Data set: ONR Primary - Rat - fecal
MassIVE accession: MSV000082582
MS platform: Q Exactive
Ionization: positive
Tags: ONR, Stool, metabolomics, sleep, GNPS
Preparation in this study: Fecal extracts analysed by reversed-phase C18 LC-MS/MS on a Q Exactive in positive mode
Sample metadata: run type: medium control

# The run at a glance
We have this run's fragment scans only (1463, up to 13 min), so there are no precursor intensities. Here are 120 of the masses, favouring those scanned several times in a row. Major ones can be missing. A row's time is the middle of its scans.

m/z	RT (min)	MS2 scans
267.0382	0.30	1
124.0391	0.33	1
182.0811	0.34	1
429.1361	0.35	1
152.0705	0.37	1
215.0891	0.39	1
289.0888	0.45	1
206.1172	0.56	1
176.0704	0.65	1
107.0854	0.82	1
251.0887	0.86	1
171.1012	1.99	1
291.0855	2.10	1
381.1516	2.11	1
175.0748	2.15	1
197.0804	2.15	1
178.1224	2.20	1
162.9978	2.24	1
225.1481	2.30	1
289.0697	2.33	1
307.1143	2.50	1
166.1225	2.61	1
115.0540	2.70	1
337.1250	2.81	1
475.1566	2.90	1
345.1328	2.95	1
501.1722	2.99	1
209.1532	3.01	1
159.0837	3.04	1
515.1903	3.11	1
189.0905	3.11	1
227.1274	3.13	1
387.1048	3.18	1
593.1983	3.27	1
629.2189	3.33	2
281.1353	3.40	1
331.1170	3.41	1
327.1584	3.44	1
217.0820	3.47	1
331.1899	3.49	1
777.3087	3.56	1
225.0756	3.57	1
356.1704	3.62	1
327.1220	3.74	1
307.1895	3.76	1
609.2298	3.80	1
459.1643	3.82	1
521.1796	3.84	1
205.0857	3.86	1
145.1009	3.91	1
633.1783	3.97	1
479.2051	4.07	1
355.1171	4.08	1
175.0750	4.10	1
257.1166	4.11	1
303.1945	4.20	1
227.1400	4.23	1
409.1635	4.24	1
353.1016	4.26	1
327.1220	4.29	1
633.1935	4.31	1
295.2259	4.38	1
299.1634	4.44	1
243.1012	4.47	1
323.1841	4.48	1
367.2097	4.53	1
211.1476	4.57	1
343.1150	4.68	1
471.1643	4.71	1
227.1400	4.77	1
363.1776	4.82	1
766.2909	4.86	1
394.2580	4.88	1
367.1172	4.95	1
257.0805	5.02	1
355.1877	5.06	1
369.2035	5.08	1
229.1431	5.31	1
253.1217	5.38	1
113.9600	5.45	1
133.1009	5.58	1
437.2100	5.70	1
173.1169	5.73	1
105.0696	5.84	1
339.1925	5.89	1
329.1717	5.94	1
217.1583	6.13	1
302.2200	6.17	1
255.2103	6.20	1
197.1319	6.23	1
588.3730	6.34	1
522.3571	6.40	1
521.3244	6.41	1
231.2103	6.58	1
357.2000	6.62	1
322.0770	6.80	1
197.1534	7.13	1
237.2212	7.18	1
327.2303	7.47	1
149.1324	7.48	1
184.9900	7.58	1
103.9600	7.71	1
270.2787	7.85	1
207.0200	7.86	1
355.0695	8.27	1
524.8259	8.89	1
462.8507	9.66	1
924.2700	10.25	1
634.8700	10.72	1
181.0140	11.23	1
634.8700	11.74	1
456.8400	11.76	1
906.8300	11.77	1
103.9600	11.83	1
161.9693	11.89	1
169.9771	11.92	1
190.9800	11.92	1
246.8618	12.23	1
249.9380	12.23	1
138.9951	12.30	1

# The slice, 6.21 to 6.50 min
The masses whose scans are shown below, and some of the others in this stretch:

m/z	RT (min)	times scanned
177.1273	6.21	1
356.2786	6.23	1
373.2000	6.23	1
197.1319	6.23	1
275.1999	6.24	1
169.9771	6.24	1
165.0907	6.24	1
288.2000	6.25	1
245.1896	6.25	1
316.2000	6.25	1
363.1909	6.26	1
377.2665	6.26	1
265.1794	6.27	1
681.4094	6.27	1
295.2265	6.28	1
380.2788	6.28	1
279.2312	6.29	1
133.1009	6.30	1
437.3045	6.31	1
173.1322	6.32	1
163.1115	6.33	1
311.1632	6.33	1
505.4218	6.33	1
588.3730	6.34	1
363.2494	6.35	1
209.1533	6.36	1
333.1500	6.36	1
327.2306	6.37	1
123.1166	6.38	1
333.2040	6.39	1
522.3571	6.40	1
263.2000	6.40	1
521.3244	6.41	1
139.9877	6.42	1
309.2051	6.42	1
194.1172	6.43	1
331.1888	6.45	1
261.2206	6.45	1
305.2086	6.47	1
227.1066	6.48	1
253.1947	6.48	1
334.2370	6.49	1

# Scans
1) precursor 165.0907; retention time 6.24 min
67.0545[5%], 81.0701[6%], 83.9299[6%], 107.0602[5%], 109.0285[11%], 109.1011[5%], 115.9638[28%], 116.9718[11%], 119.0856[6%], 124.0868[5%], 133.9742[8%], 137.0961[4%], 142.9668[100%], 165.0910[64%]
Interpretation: Ion formula C10H13O2+; adduct and structure open. A better scan would help confirm this. Much of the strong signal is not assigned to this ion.

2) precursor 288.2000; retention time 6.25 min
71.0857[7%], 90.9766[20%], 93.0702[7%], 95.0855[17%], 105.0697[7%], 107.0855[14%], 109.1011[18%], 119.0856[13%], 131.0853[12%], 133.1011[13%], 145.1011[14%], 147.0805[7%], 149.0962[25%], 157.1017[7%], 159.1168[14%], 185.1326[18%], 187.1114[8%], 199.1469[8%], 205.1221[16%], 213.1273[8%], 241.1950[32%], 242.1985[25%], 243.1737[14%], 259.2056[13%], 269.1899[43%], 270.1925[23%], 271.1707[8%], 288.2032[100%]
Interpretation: Low-mass fragments fit 109.1011 C8H13+, 95.0855 C7H11+, 71.0857 C5H11+.

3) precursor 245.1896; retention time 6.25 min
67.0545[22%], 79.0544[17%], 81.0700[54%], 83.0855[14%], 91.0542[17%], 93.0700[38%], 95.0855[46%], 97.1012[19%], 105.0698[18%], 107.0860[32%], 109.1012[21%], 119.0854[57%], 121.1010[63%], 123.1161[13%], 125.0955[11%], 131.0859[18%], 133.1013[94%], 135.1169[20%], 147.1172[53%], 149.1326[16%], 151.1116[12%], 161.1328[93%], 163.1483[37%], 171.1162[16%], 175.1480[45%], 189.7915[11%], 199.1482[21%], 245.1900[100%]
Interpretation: Ion formula C17H25O+; adduct and structure open. Confidence 1.00.
Assigned peaks:
  67.0545 C5H7+
  79.0544 C6H7+
  81.0700 C6H9+
  83.0855 C6H11+
  91.0542 C7H7+
  93.0700 C7H9+
  95.0855 C7H11+
  97.1012 C7H13+
  105.0698 C8H9+
  107.0860 C8H11+
  109.1012 C8H13+
  119.0854 C9H11+
  121.1010 C9H13+
  123.1161 C9H15+
  125.0955 C8H13O+
  131.0859 C10H11+
  133.1013 C10H13+
  135.1169 C10H15+
  147.1172 C11H15+
  149.1326 C11H17+
  151.1116 C10H15O+
  161.1328 C12H17+
  163.1483 C12H19+
  171.1162 C13H15+
  175.1480 C13H19+
  199.1482 C15H19+
  245.1900 precursor

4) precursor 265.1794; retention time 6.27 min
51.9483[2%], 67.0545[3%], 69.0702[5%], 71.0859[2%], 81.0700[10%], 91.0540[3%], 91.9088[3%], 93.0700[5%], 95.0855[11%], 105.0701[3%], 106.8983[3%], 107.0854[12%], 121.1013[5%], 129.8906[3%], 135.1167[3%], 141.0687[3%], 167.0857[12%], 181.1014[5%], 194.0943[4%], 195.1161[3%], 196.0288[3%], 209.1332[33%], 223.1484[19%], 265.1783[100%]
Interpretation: Tentative composition C16H25O3+. Confidence 0.80.
Assigned peaks:
  67.0545 C5H7+
  69.0702 C5H9+
  71.0859 C5H11+
  81.0700 C6H9+
  91.0540 C7H7+
  93.0700 C7H9+
  95.0855 C7H11+
  105.0701 C8H9+
  107.0854 C8H11+
  121.1013 C9H13+
  135.1167 C10H15+
  167.0857 C13H11+
  181.1014 C14H13+
  194.0943 C11H14O3+•
  195.1161 C15H15+
  265.1783 precursor

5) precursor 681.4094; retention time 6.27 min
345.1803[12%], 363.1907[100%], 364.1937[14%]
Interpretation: Tentative formulas, best first: C31H61N4O10S+ 0.26; C39H57N2O8+ 0.10.

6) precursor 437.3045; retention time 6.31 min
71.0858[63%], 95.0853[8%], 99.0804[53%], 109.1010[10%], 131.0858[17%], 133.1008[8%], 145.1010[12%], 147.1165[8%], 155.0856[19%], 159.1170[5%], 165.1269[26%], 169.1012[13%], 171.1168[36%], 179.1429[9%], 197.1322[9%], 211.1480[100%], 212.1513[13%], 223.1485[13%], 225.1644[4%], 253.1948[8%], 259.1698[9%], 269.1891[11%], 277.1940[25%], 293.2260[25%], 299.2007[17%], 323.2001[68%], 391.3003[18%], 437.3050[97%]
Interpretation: Tentative composition C29H41O3+. Confidence 0.74.
Assigned peaks:
  71.0858 C5H11+
  95.0853 C7H11+
  99.0804 C6H11O+
  109.1010 C8H13+
  131.0858 C10H11+
  133.1008 C10H13+
  145.1010 C11H13+
  147.1165 C11H15+
  155.0856 C12H11+
  159.1170 C12H15+
  165.1269 C11H17O+
  169.1012 C13H13+
  171.1168 C13H15+
  179.1429 C12H19O+
  197.1322 C15H17+
  211.1480 C16H19+
  223.1485 C17H19+
  225.1644 C17H21+
  253.1948 C19H25+
  259.1698 C17H23O2+
  269.1891 C19H25O+
  277.1940 C21H25+
  293.2260 C22H29+
  299.2007 C20H27O2+
  323.2001 C22H27O2+
  391.3003 C28H39O+
  437.3050 precursor

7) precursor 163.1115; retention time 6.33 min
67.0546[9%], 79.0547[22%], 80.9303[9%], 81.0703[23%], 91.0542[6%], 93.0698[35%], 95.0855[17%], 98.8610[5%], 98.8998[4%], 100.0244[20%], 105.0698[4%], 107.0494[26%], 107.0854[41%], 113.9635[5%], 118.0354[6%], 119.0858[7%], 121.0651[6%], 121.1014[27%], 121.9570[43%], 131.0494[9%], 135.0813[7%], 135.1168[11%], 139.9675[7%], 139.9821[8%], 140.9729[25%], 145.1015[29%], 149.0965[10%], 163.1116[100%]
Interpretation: Ion formula C11H15O+; adduct and structure open. A better scan would help confirm this. Confidence 0.98.
Assigned peaks:
  67.0546 C5H7+
  79.0547 C6H7+
  81.0703 C6H9+
  91.0542 C7H7+
  93.0698 C7H9+
  95.0855 C7H11+
  105.0698 C8H9+
  107.0494 C7H7O+
  107.0854 C8H11+
  119.0858 C9H11+
  121.0651 C8H9O+
  121.1014 C9H13+
  135.0813 C9H11O+
  135.1168 C10H15+
  145.1015 C11H13+
  149.0965 C10H13O+
  163.1116 precursor

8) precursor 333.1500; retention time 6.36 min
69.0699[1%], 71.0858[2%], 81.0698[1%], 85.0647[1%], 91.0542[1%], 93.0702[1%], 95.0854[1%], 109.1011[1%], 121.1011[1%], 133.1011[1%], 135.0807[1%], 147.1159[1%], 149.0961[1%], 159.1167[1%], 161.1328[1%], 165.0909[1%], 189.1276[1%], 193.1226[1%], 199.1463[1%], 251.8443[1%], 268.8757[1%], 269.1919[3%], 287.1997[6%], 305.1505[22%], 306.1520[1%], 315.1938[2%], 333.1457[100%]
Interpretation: Low-mass fragments fit 159.1167 C12H15+, 149.0961 C10H13O+, 121.1011 C9H13+, 109.1011 C8H13+, 95.0854 C7H11+, 93.0702 C7H9+, 71.0858 C5H11+.

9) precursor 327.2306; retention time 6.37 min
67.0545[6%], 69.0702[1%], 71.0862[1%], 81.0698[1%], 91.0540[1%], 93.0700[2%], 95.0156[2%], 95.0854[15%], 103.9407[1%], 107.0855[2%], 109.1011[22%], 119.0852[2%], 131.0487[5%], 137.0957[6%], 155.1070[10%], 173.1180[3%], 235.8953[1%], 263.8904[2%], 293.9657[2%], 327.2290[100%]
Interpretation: Tentative formulas, best first: C22H31O2+ 0.69. If C22H31O2+: fragments: 155.1070 C9H15O2+, 137.0957 C9H13O+, 131.0487 C9H7O+, 119.0852 C9H11+, 109.1011 C8H13+, 107.0855 C8H11+, 95.0854 C7H11+, 93.0700 C7H9+, 91.0540 C7H7+, 81.0698 C6H9+, 71.0862 C5H11+, 69.0702 C5H9+, 67.0545 C5H7+.

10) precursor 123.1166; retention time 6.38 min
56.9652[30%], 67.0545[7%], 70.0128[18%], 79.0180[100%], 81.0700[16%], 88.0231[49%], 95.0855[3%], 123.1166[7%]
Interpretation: Tentative composition C9H15+. Much of the strong signal is not assigned to this ion.

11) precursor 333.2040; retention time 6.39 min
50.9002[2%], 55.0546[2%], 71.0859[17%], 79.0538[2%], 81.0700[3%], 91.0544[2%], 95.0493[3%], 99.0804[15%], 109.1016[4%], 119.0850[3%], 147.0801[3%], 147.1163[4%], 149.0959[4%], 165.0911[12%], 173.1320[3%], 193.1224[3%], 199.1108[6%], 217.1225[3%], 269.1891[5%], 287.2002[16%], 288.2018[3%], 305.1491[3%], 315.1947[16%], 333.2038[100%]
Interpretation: Precursor loses H2O to 315.1947, CH2O2 to 287.2002, CH2O2 + H2O to 269.1891. Low-mass fragments fit 173.1320 C13H17+, 165.0911 C10H13O2+, 149.0959 C10H13O+, 147.1163 C11H15+, 119.0850 C9H11+, 109.1016 C8H13+, 99.0804 C6H11O+, 95.0493 C6H7O+, 91.0544 C7H7+, 81.0700 C6H9+, 79.0538 C6H7+, 71.0859 C5H11+, 55.0546 C4H7+.

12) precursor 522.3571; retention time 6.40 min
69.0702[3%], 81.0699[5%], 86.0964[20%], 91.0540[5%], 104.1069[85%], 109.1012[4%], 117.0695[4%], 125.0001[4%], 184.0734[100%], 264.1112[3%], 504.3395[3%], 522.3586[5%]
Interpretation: Ion formula C26H53NO7P+; adduct and structure open. Confidence 1.00.
Assigned peaks:
  81.0699 C6H9+
  86.0964 C5H12N+
  91.0540 C7H7+
  104.1069 C5H14NO+
  109.1012 C8H13+
  117.0695 C9H9+
  125.0001 C2H6O4P+
  184.0734 C5H15NO4P+
  522.3586 precursor

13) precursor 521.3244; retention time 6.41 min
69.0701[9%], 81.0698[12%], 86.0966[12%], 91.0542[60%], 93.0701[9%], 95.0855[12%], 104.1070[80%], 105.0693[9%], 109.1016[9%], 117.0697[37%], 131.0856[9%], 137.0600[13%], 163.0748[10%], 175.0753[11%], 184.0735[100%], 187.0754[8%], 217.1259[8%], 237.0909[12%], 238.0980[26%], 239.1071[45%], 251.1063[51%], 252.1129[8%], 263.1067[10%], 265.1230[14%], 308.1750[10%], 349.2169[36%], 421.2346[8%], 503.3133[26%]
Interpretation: Low-mass fragments fit 137.0600 C8H9O2+, 131.0856 C10H11+, 117.0697 C9H9+, 109.1016 C8H13+, 105.0693 C8H9+, 104.1070 C5H14NO+, 95.0855 C7H11+, 93.0701 C7H9+, 91.0542 C7H7+, 86.0966 C5H12N+, 81.0698 C6H9+, 69.0701 C5H9+.

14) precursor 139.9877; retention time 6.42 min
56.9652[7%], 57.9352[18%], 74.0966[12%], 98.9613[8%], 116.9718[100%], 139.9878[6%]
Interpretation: Likely inorganic or metal-containing ion. A better scan would help confirm this. Confidence 0.78.

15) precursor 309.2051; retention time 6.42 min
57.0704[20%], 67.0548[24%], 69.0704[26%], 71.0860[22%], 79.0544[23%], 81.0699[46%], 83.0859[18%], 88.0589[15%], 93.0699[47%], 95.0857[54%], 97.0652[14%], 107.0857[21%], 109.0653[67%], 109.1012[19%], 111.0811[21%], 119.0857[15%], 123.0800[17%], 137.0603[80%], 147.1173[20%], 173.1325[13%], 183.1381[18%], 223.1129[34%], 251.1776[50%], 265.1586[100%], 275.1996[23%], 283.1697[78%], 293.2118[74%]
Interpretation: Likely formula C18H28O4 ([M+H]+, ion C18H29O4+). Confidence 0.85.
Assigned peaks:
  57.0704 C4H9+
  67.0548 C5H7+
  69.0704 C5H9+
  71.0860 C5H11+
  79.0544 C6H7+
  81.0699 C6H9+
  83.0859 C6H11+
  93.0699 C7H9+
  95.0857 C7H11+
  97.0652 C6H9O+
  107.0857 C8H11+
  109.0653 C7H9O+
  109.1012 C8H13+
  111.0811 C7H11O+
  119.0857 C9H11+
  123.0800 C8H11O+
  137.0603 C8H9O2+
  147.1173 C11H15+
  173.1325 C13H17+
  183.1381 C11H19O2+

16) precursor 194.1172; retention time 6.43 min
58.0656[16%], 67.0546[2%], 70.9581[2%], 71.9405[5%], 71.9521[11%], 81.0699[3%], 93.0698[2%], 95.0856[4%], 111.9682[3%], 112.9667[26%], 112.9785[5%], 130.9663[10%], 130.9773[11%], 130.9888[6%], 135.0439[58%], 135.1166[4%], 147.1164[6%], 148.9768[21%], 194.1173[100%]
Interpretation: Likely formula C11H16NO2 ([M]+, ion C11H16NO2+).

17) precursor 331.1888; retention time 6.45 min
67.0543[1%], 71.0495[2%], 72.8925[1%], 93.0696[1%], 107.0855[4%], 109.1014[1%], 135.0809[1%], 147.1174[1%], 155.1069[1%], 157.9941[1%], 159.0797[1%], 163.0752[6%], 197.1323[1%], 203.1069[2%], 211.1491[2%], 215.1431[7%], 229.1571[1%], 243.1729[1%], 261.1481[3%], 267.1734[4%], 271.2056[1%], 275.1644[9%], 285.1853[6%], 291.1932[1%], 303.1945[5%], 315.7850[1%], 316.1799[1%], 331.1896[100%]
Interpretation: Tentative composition C20H27O4+. Confidence 0.80.
Assigned peaks:
  67.0543 C5H7+
  71.0495 C4H7O+
  93.0696 C7H9+
  107.0855 C8H11+
  109.1014 C8H13+
  135.0809 C9H11O+
  147.1174 C11H15+
  155.1069 C9H15O2+
  159.0797 C11H11O+
  163.0752 C10H11O2+
  197.1323 C15H17+
  203.1069 C13H15O2+
  215.1431 C15H19O+
  261.1481 C16H21O3+
  267.1734 C19H23O+
  275.1644 C17H23O3+
  285.1853 C19H25O2+
  303.1945 C19H27O3+
  331.1896 precursor

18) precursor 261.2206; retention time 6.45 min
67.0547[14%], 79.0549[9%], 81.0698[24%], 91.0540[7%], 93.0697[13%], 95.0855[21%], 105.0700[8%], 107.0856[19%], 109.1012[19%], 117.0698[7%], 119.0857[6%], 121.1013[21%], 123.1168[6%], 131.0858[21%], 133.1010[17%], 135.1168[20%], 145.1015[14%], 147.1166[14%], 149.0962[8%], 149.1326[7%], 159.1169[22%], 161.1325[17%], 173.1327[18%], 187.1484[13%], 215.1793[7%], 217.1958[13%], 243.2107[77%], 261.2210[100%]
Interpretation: Tentatively the lipid FA 18:3 (C18H30O2, [M+H-H2O]+). Confidence 0.53.
Assigned peaks:
  67.0547 C5H7+
  79.0549 C6H7+
  81.0698 C6H9+
  91.0540 C7H7+
  93.0697 C7H9+
  95.0855 C7H11+
  105.0700 C8H9+
  107.0856 C8H11+
  109.1012 C8H13+
  117.0698 C9H9+
  119.0857 C9H11+
  121.1013 C9H13+
  123.1168 C9H15+
  131.0858 C10H11+
  133.1010 C10H13+
  135.1168 C10H15+
  145.1015 C11H13+
  147.1166 C11H15+
  149.0962 C10H13O+
  149.1326 C11H17+
  159.1169 C12H15+
  161.1325 C12H17+
  173.1327 C13H17+
  187.1484 C14H19+
  215.1793 C16H23+
  217.1958 C16H25+
  243.2107 C18H27+
  261.2210 precursor

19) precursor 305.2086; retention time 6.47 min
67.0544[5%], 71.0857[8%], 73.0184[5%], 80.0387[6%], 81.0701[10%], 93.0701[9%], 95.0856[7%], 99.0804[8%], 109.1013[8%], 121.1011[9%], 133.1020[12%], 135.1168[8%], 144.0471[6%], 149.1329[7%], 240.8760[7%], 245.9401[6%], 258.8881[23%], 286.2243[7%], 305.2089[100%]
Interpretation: Low-mass fragments fit 149.1329 C11H17+, 135.1168 C10H15+, 121.1011 C9H13+, 109.1013 C8H13+, 99.0804 C6H11O+, 95.0856 C7H11+, 93.0701 C7H9+, 81.0701 C6H9+, 71.0857 C5H11+, 67.0544 C5H7+.

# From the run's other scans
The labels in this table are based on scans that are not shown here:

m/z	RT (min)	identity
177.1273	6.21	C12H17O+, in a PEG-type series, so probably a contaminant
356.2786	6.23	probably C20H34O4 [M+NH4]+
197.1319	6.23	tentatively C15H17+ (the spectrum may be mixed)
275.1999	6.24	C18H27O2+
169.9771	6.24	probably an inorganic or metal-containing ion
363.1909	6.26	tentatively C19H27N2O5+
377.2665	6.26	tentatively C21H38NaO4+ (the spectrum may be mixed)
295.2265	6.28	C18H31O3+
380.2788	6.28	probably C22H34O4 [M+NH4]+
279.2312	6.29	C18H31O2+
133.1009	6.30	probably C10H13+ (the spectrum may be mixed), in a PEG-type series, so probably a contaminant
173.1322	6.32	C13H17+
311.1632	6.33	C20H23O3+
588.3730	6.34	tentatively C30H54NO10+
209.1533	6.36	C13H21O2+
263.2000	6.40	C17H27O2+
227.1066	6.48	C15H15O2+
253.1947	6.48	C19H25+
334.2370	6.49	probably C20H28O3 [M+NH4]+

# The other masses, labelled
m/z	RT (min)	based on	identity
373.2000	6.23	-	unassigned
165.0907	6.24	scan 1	probably C10H13O2+ (the spectrum may be mixed)
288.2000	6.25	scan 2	unassigned
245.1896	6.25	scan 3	C17H25O+
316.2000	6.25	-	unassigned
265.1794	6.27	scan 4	tentatively C16H25O3+, in a PEG-type series, so probably a contaminant
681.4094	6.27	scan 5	unassigned
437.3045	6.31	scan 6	tentatively C29H41O3+
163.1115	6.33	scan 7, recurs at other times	probably C11H15O+ (perhaps background, or a peak's tail)
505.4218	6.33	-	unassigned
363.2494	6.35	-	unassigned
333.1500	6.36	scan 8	unassigned
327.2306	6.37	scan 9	unassigned
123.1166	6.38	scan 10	tentatively C9H15+ (the spectrum may be mixed)
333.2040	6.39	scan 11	unassigned
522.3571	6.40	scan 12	C26H53NO7P+
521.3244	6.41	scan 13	unassigned
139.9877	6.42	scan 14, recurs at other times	probably an inorganic or metal-containing ion (perhaps background, or a peak's tail)
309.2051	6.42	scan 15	probably C18H28O4 [M+H]+, in a PEG-type series, so probably a contaminant
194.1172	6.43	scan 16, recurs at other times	probably C11H16NO2 [M]+ (perhaps background, or a peak's tail)
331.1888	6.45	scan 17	tentatively C20H27O4+
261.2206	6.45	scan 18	tentatively FA 18:3, C18H30O2 [M+H-H2O]+
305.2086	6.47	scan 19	unassigned